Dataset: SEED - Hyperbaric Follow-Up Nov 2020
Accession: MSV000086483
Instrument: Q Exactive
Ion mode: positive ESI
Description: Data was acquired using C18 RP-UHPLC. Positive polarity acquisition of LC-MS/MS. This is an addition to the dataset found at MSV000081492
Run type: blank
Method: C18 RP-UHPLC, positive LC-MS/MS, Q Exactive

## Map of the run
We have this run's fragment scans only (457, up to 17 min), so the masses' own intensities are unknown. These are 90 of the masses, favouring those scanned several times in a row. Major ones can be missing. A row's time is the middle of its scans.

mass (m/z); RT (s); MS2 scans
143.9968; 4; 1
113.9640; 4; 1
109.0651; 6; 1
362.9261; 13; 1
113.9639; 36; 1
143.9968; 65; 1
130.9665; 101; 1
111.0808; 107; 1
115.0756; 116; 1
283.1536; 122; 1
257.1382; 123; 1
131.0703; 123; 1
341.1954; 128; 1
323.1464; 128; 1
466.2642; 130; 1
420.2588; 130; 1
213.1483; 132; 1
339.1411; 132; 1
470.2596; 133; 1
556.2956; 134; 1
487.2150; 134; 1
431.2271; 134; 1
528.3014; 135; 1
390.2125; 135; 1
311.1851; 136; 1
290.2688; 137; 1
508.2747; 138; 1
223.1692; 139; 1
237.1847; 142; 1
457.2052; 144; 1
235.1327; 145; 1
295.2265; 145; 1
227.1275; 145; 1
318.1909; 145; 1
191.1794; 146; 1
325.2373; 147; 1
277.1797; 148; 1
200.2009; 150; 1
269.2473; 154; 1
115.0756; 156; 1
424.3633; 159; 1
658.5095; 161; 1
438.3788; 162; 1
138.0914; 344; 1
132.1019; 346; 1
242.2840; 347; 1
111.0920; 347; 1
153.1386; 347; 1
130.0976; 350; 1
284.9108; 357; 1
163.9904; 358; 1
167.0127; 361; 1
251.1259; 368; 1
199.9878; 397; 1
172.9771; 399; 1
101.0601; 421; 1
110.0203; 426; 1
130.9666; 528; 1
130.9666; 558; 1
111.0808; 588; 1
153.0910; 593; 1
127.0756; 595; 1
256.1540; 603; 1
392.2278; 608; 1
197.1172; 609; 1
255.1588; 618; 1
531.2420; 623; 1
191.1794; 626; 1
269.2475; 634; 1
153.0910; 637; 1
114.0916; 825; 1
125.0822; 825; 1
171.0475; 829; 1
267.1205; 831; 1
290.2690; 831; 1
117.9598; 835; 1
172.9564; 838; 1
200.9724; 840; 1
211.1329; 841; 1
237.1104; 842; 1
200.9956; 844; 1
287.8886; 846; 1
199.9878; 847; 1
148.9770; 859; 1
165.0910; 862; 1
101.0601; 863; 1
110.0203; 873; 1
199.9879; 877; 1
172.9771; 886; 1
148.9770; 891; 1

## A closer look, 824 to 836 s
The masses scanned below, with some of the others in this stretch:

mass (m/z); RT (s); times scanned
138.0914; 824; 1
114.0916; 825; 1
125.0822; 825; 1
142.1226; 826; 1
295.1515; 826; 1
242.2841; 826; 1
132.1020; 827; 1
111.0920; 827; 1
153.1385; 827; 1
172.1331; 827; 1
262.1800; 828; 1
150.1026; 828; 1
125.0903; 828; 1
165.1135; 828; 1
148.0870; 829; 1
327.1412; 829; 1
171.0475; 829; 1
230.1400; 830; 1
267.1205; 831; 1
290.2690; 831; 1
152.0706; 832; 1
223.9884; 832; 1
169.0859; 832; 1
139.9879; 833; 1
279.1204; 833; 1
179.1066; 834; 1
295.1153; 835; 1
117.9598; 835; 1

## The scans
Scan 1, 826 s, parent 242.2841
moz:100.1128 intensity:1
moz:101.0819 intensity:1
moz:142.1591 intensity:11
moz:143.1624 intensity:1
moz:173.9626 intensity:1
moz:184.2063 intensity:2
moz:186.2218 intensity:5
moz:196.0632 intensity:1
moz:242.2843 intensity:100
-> [M]+ of C16H36N, probably Tetrabutylammonium, CCCC[N+](CCCC)(CCCC)CCCC. Class: Organonitrogen compounds.
Peaks:
  m/z 100.1128 C6H14N+ (loss of C10H22)
  m/z 142.1591 C9H20N+ (loss of C7H16)
  m/z 184.2063 C12H26N+ (loss of C4H10)
  m/z 186.2218 C12H28N+ (loss of C4H8)
  m/z 242.2843 precursor
Chance of each structure for C16H36N [M]+:
  Tetrabutylammonium, CCCC[N+](CCCC)(CCCC)CCCC, p=71%
  none of these, p=29%

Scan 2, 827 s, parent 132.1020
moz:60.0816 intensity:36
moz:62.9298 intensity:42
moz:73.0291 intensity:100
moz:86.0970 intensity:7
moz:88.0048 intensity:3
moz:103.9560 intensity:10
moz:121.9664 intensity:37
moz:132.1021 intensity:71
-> Ion C6H14NO2+, likely [M]+ of C6H14NO2; structure open. Class: Organonitrogen compounds.
Peaks:
  m/z 60.0816 C3H10N+ (loss of C3H4O2)
  m/z 73.0291 C3H5O2+ (loss of C3H9N)
  m/z 86.0970 C5H12N+ (loss of CH2O2)
  m/z 132.1021 precursor
Chance of each structure:
  2-formyloxyethyl(trimethyl)azanium, C[N+](C)(C)CCOC=O as [M]+, p=26%
  Beta-alanine betaine, C[N+](C)(C)CCC(=O)[O-] as [M+H]+, p=11%
  none of these, p=63%

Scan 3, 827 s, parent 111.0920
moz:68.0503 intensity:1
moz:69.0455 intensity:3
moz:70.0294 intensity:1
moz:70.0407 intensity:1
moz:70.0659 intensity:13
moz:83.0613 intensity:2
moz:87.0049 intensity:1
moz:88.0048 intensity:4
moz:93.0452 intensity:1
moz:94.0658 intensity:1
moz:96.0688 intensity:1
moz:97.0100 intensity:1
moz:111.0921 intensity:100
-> Composition C6H11N2+; not identified further.
Peaks:
  m/z 68.0503 C4H6N+ (loss of C2H5N)
  m/z 69.0455 C3H5N2+ (loss of C3H6)
  m/z 70.0659 C4H8N+ (loss of C2H3N)
  m/z 83.0613 C4H7N2+ (loss of C2H4)
  m/z 94.0658 C6H8N+ (loss of NH3)
  m/z 111.0921 precursor

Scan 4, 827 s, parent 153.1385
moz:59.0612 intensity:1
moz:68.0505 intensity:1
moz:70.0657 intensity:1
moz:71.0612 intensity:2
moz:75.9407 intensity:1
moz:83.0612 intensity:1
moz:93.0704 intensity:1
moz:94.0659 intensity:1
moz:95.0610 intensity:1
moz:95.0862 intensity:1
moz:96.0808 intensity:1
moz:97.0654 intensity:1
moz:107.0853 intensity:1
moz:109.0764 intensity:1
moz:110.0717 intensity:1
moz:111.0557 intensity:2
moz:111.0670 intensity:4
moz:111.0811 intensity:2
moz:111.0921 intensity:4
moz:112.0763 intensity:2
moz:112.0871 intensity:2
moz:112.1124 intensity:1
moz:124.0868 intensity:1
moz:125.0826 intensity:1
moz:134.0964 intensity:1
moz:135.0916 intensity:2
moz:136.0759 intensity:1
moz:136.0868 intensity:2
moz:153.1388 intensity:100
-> Best ion formula, uncertain: C9H17N2+.

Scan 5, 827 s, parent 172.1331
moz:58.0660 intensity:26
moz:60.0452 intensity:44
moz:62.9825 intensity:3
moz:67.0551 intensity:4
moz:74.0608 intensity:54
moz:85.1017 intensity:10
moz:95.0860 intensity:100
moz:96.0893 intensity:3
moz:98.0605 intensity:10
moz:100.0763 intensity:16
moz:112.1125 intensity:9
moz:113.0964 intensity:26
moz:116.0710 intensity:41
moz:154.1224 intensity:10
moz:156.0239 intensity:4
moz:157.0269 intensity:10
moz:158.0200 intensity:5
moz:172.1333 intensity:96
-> Composition C9H18NO2+; not identified further.
Peaks:
  m/z 58.0660 C3H8N+ (loss of C6H10O2)
  m/z 60.0452 C2H6NO+ (loss of C7H12O)
  m/z 67.0551 C5H7+ (loss of C4H11NO2)
  m/z 74.0608 C3H8NO+ (loss of C6H10O)
  m/z 85.1017 C6H13+ (loss of C3H5NO2)
  m/z 95.0860 C7H11+ (loss of C2H7NO2)
  m/z 98.0605 C5H8NO+ (loss of C4H10O)
  m/z 100.0763 C5H10NO+ (loss of C4H8O)
  m/z 112.1125 C7H14N+ (loss of C2H4O2)
  m/z 113.0964 C7H13O+ (loss of C2H5NO)
  m/z 116.0710 C5H10NO2+ (loss of C4H8)
  m/z 154.1224 C9H16NO+ (loss of H2O)
  m/z 172.1333 precursor

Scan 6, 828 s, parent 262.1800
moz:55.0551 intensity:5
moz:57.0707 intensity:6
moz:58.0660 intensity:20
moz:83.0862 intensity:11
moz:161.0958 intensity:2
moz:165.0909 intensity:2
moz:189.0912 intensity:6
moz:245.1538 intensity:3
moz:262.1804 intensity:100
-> Composition C16H24NO2+; not identified further.
Peaks:
  m/z 55.0551 C4H7+
  m/z 57.0707 C4H9+
  m/z 58.0660 C3H8N+
  m/z 83.0862 C6H11+ (loss of C10H13NO2)
  m/z 161.0958 C11H13O+ (loss of C5H11NO)
  m/z 165.0909 C10H13O2+ (loss of C6H11N)
  m/z 189.0912 C12H13O2+ (loss of C4H11N)
  m/z 245.1538 C16H21O2+ (loss of NH3)
  m/z 262.1804 precursor

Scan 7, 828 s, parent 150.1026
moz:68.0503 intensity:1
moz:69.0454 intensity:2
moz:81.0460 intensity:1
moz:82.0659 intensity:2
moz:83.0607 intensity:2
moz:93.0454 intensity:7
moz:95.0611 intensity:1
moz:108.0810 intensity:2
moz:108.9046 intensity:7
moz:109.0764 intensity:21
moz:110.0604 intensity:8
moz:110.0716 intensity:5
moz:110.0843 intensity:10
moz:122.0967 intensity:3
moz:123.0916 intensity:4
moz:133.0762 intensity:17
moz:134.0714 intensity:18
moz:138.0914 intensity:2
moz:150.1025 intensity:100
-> Composition C8H12N3+; not identified further.
Peaks:
  m/z 68.0503 C4H6N+ (loss of C4H6N2)
  m/z 69.0454 C3H5N2+ (loss of C5H7N)
  m/z 82.0659 C5H8N+ (loss of C3H4N2)
  m/z 83.0607 C4H7N2+ (loss of C4H5N)
  m/z 93.0454 C5H5N2+ (loss of C3H7N)
  m/z 95.0611 C5H7N2+ (loss of C3H5N)
  m/z 108.0810 C7H10N+ (loss of CH2N2)
  m/z 109.0764 C6H9N2+ (loss of C2H3N)
  m/z 110.0716 C5H8N3+ (loss of C3H4)
  m/z 123.0916 C7H11N2+ (loss of HCN)
  m/z 133.0762 C8H9N2+ (loss of NH3)
  m/z 134.0714 C7H8N3+ (loss of CH4)
  m/z 150.1025 precursor

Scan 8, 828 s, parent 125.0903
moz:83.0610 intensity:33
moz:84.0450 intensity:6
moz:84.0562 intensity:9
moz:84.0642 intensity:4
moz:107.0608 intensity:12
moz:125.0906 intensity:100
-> No confident formula. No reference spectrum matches.

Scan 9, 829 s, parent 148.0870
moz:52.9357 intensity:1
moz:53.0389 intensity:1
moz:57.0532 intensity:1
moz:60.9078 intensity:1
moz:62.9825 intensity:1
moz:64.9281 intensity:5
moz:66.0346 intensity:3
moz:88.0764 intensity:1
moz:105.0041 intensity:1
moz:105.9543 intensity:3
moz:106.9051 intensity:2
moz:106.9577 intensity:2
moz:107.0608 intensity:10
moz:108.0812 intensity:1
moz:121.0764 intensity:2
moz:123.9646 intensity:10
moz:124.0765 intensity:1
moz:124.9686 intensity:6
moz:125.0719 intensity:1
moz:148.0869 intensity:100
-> Composition C8H10N3+; not identified further. Possibly formed in the source.

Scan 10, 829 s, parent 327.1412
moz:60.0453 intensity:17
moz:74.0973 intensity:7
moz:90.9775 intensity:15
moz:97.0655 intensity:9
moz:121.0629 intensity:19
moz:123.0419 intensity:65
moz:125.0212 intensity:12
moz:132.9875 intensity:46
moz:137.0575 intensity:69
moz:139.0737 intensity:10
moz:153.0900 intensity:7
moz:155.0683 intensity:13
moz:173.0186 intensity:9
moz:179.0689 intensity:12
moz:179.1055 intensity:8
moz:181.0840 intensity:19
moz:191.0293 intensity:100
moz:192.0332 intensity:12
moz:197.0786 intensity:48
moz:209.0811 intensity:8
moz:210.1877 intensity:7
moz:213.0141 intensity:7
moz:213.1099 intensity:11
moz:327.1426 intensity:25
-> Best ion formula, uncertain: C14H24NaO7+. This spectrum alone may not be enough to confirm it.
Peaks:
  m/z 97.0655 C6H9O+
  m/z 121.0629 C6H10NaO+
  m/z 123.0419 C5H8NaO2+
  m/z 125.0212 C4H6NaO3+
  m/z 137.0575 C6H10NaO2+ (loss of C8H14O5)
  m/z 139.0737 C6H12NaO2+ (loss of C8H12O5)
  m/z 153.0900 C7H14NaO2+ (loss of C7H10O5)
  m/z 155.0683 C6H12NaO3+ (loss of C8H12O4)
  m/z 179.0689 C8H12NaO3+ (loss of C6H12O4)
  m/z 179.1055 C9H16NaO2+ (loss of C5H8O5)
  m/z 181.0840 C8H14NaO3+ (loss of C6H10O4)
  m/z 197.0786 C8H14NaO4+ (loss of C6H10O3)
  m/z 209.0811 C11H13O4+
  m/z 213.1099 C9H18NaO4+ (loss of C5H6O3)
  m/z 327.1426 precursor

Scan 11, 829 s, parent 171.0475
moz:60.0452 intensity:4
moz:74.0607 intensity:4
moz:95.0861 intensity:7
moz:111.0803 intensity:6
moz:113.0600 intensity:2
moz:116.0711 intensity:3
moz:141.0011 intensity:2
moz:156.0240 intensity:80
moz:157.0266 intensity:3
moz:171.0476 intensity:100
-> Best ion formula, uncertain: C8H11O2S+.
Peaks:
  m/z 95.0861 C7H11+ (loss of CO2S)
  m/z 111.0803 C7H11O+ (loss of COS)
  m/z 156.0240 C7H8O2S+•
  m/z 171.0476 precursor

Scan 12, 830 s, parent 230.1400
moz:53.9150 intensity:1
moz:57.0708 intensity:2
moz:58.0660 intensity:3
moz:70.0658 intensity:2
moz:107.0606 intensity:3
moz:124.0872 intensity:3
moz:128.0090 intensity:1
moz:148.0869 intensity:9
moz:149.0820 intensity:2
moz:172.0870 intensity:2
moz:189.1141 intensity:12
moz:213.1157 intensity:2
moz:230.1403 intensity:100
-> Composition C12H16N5+; not identified further. Class: Diazines.
Peaks:
  m/z 57.0708 C4H9+ (loss of C8H7N5)
  m/z 58.0660 C3H8N+ (loss of C9H8N4)
  m/z 70.0658 C4H8N+ (loss of C8H8N4)
  m/z 107.0606 C6H7N2+ (loss of C6H9N3)
  m/z 124.0872 C6H10N3+ (loss of C6H6N2)
  m/z 148.0869 C8H10N3+ (loss of C4H6N2)
  m/z 149.0820 C7H9N4+ (loss of C5H7N)
  m/z 172.0870 C10H10N3+ (loss of C2H6N2)
  m/z 189.1141 C10H13N4+ (loss of C2H3N)
  m/z 230.1403 precursor

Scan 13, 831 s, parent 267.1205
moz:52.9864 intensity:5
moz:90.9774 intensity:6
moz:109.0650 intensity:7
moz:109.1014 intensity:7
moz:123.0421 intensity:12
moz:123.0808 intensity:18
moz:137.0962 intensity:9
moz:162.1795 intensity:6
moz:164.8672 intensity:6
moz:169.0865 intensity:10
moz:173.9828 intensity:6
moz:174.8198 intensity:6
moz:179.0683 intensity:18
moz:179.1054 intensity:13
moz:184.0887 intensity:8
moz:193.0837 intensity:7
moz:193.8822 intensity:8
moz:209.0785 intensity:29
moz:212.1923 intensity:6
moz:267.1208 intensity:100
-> Ion C12H20NaO5+, likely [M+Na]+ of C12H20O5; structure open. A better scan would help confirm this.
Peaks:
  m/z 109.0650 C7H9O+ (loss of C5H11NaO4)
  m/z 109.1014 C8H13+ (loss of C4H7NaO5)
  m/z 123.0421 C5H8NaO2+ (loss of C7H12O3)
  m/z 123.0808 C8H11O+ (loss of C4H9NaO4)
  m/z 137.0962 C9H13O+ (loss of C3H7NaO4)
  m/z 169.0865 C9H13O3+ (loss of C3H7NaO2)
  m/z 179.0683 C8H12NaO3+ (loss of C4H8O2)
  m/z 179.1054 C9H16NaO2+ (loss of C3H4O3)
  m/z 193.0837 C9H14NaO3+ (loss of C3H6O2)
  m/z 209.0785 C9H14NaO4+ (loss of C3H6O)
  m/z 267.1208 precursor

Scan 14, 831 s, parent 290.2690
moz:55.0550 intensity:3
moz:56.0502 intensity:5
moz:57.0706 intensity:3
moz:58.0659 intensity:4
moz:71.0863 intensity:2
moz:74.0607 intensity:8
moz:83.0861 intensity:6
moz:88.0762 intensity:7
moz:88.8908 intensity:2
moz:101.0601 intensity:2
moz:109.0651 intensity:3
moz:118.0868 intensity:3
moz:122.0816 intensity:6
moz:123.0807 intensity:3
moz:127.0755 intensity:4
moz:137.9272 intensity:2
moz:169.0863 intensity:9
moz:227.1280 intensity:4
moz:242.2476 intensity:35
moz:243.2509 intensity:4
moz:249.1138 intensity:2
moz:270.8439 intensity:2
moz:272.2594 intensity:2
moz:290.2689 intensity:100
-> Ion C16H36NO3+, likely [M+H]+ of C16H35NO3; structure open.
Peaks:
  m/z 55.0550 C4H7+
  m/z 56.0502 C3H6N+
  m/z 57.0706 C4H9+
  m/z 58.0659 C3H8N+
  m/z 71.0863 C5H11+
  m/z 74.0607 C3H8NO+
  m/z 83.0861 C6H11+
  m/z 88.0762 C4H10NO+
  m/z 101.0601 C5H9O2+
  m/z 109.0651 C7H9O+
  m/z 118.0868 C5H12NO2+ (loss of C11H24O)
  m/z 122.0816 C4H12NO3+ (loss of C12H24)
  m/z 123.0807 C8H11O+
  m/z 127.0755 C7H11O2+
  m/z 242.2476 C15H32NO+ (loss of CH4O2)
  m/z 272.2594 C16H34NO2+ (loss of H2O)
  m/z 290.2689 precursor
Chance of each structure for C16H35NO3 [M+H]+:
  N,N-bis(2-hydroxyethyl)dodecan-1-amine oxide, CCCCCCCCCCCC[N+]([O-])(CCO)CCO, p=10%
  none of these, p=90%

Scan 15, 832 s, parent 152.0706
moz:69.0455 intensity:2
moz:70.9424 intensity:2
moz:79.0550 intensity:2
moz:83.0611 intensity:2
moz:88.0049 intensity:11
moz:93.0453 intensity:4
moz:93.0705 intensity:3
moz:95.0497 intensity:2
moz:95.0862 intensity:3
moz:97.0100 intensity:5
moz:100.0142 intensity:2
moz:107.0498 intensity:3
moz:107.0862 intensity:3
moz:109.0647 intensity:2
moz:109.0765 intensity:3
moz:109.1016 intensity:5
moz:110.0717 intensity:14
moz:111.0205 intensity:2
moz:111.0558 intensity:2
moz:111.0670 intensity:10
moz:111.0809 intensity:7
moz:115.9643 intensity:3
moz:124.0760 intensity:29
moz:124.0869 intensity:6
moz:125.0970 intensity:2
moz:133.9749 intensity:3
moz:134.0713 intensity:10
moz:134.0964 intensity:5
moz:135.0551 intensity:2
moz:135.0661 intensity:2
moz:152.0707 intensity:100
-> Ion C8H10NO2+, likely [M+H]+ of C8H9NO2; structure open.

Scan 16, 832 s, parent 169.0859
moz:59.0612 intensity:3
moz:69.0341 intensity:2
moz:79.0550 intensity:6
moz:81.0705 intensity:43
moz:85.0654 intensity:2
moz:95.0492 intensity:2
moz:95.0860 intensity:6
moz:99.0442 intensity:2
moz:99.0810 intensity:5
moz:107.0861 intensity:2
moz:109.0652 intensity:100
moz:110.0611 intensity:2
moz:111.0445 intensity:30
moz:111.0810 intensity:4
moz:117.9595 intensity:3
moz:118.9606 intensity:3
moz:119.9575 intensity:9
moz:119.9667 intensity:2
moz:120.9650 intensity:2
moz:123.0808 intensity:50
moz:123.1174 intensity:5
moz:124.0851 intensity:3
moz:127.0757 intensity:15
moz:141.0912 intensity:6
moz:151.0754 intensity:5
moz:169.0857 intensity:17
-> Composition C9H13O3+; not identified further.
Peaks:
  m/z 79.0550 C6H7+ (loss of C3H6O3)
  m/z 81.0705 C6H9+ (loss of C3H4O3)
  m/z 95.0860 C7H11+ (loss of C2H2O3)
  m/z 99.0810 C6H11O+ (loss of C3H2O2)
  m/z 109.0652 C7H9O+ (loss of C2H4O2)
  m/z 111.0445 C6H7O2+ (loss of C3H6O)
  m/z 123.0808 C8H11O+ (loss of CH2O2)
  m/z 127.0757 C7H11O2+ (loss of C2H2O)
  m/z 141.0912 C8H13O2+ (loss of CO)
  m/z 151.0754 C9H11O2+ (loss of H2O)
  m/z 169.0857 precursor

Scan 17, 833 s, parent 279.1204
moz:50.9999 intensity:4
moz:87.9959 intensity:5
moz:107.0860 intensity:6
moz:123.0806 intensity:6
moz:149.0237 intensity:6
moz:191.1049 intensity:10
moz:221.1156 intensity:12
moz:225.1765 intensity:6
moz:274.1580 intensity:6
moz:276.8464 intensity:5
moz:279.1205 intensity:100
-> Composition C13H20NaO5+; not identified further. Another ion of the same compound would help confirm this.
Peaks:
  m/z 107.0860 C8H11+ (loss of C5H9NaO5)
  m/z 123.0806 C8H11O+ (loss of C5H9NaO4)
  m/z 149.0237 C8H5O3+
  m/z 191.1049 C10H16NaO2+ (loss of C3H4O3)
  m/z 221.1156 C11H18NaO3+ (loss of C2H2O2)
  m/z 279.1205 precursor

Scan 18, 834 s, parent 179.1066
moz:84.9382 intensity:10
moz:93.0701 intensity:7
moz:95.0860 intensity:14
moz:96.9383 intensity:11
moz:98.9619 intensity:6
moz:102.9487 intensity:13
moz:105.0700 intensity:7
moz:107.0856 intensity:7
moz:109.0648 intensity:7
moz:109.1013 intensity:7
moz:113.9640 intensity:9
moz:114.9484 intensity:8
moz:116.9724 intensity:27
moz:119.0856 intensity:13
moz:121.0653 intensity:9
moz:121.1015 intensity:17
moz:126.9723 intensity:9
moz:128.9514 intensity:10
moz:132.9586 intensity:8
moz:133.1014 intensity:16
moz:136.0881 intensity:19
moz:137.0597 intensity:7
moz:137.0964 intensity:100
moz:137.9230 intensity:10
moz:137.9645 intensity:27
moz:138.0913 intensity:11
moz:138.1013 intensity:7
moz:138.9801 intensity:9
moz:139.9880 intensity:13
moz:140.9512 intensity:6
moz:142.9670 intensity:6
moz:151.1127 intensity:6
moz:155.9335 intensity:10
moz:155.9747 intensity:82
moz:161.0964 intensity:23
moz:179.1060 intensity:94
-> Ion C11H15O2+, likely [M+H]+ of C11H14O2; structure open.
Peaks:
  m/z 93.0701 C7H9+ (loss of C4H6O2)
  m/z 95.0860 C7H11+ (loss of C4H4O2)
  m/z 105.0700 C8H9+ (loss of C3H6O2)
  m/z 107.0856 C8H11+ (loss of C3H4O2)
  m/z 109.0648 C7H9O+ (loss of C4H6O)
  m/z 109.1013 C8H13+ (loss of C3H2O2)
  m/z 119.0856 C9H11+ (loss of C2H4O2)
  m/z 121.0653 C8H9O+ (loss of C3H6O)
  m/z 121.1015 C9H13+ (loss of C2H2O2)
  m/z 133.1014 C10H13+ (loss of CH2O2)
  m/z 136.0881 C9H12O+•
  m/z 137.0597 C8H9O2+ (loss of C3H6)
  m/z 137.0964 C9H13O+ (loss of C2H2O)
  m/z 151.1127 C10H15O+ (loss of CO)
  m/z 161.0964 C11H13O+ (loss of H2O)
  m/z 179.1060 precursor

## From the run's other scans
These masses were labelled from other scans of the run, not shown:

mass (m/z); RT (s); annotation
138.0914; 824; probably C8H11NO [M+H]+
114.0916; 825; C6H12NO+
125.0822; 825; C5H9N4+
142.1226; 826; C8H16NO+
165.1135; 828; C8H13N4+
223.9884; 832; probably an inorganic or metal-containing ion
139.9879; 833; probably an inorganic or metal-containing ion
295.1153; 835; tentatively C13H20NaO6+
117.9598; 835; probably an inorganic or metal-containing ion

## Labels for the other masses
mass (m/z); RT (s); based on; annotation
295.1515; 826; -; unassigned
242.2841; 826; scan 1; likely Tetrabutylammonium, C16H36N [M]+, usually a lab contaminant
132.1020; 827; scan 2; probably C6H14NO2 [M]+
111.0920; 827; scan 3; C6H11N2+
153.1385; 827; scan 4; tentatively C9H17N2+
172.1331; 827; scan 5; C9H18NO2+
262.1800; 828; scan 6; C16H24NO2+
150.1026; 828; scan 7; C8H12N3+
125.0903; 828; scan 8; unassigned
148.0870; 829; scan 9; probably C8H10N3+
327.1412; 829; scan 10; tentatively C14H24NaO7+
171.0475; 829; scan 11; tentatively C8H11O2S+
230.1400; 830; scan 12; C12H16N5+
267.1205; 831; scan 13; probably C12H20O5 [M+Na]+
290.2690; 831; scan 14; probably C16H35NO3 [M+H]+
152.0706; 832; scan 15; probably C8H9NO2 [M+H]+
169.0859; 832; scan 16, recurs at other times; C9H13O3+ (perhaps background, or a peak's tail)
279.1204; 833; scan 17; probably C13H20NaO5+
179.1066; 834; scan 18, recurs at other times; probably C11H14O2 [M+H]+ (perhaps background, or a peak's tail)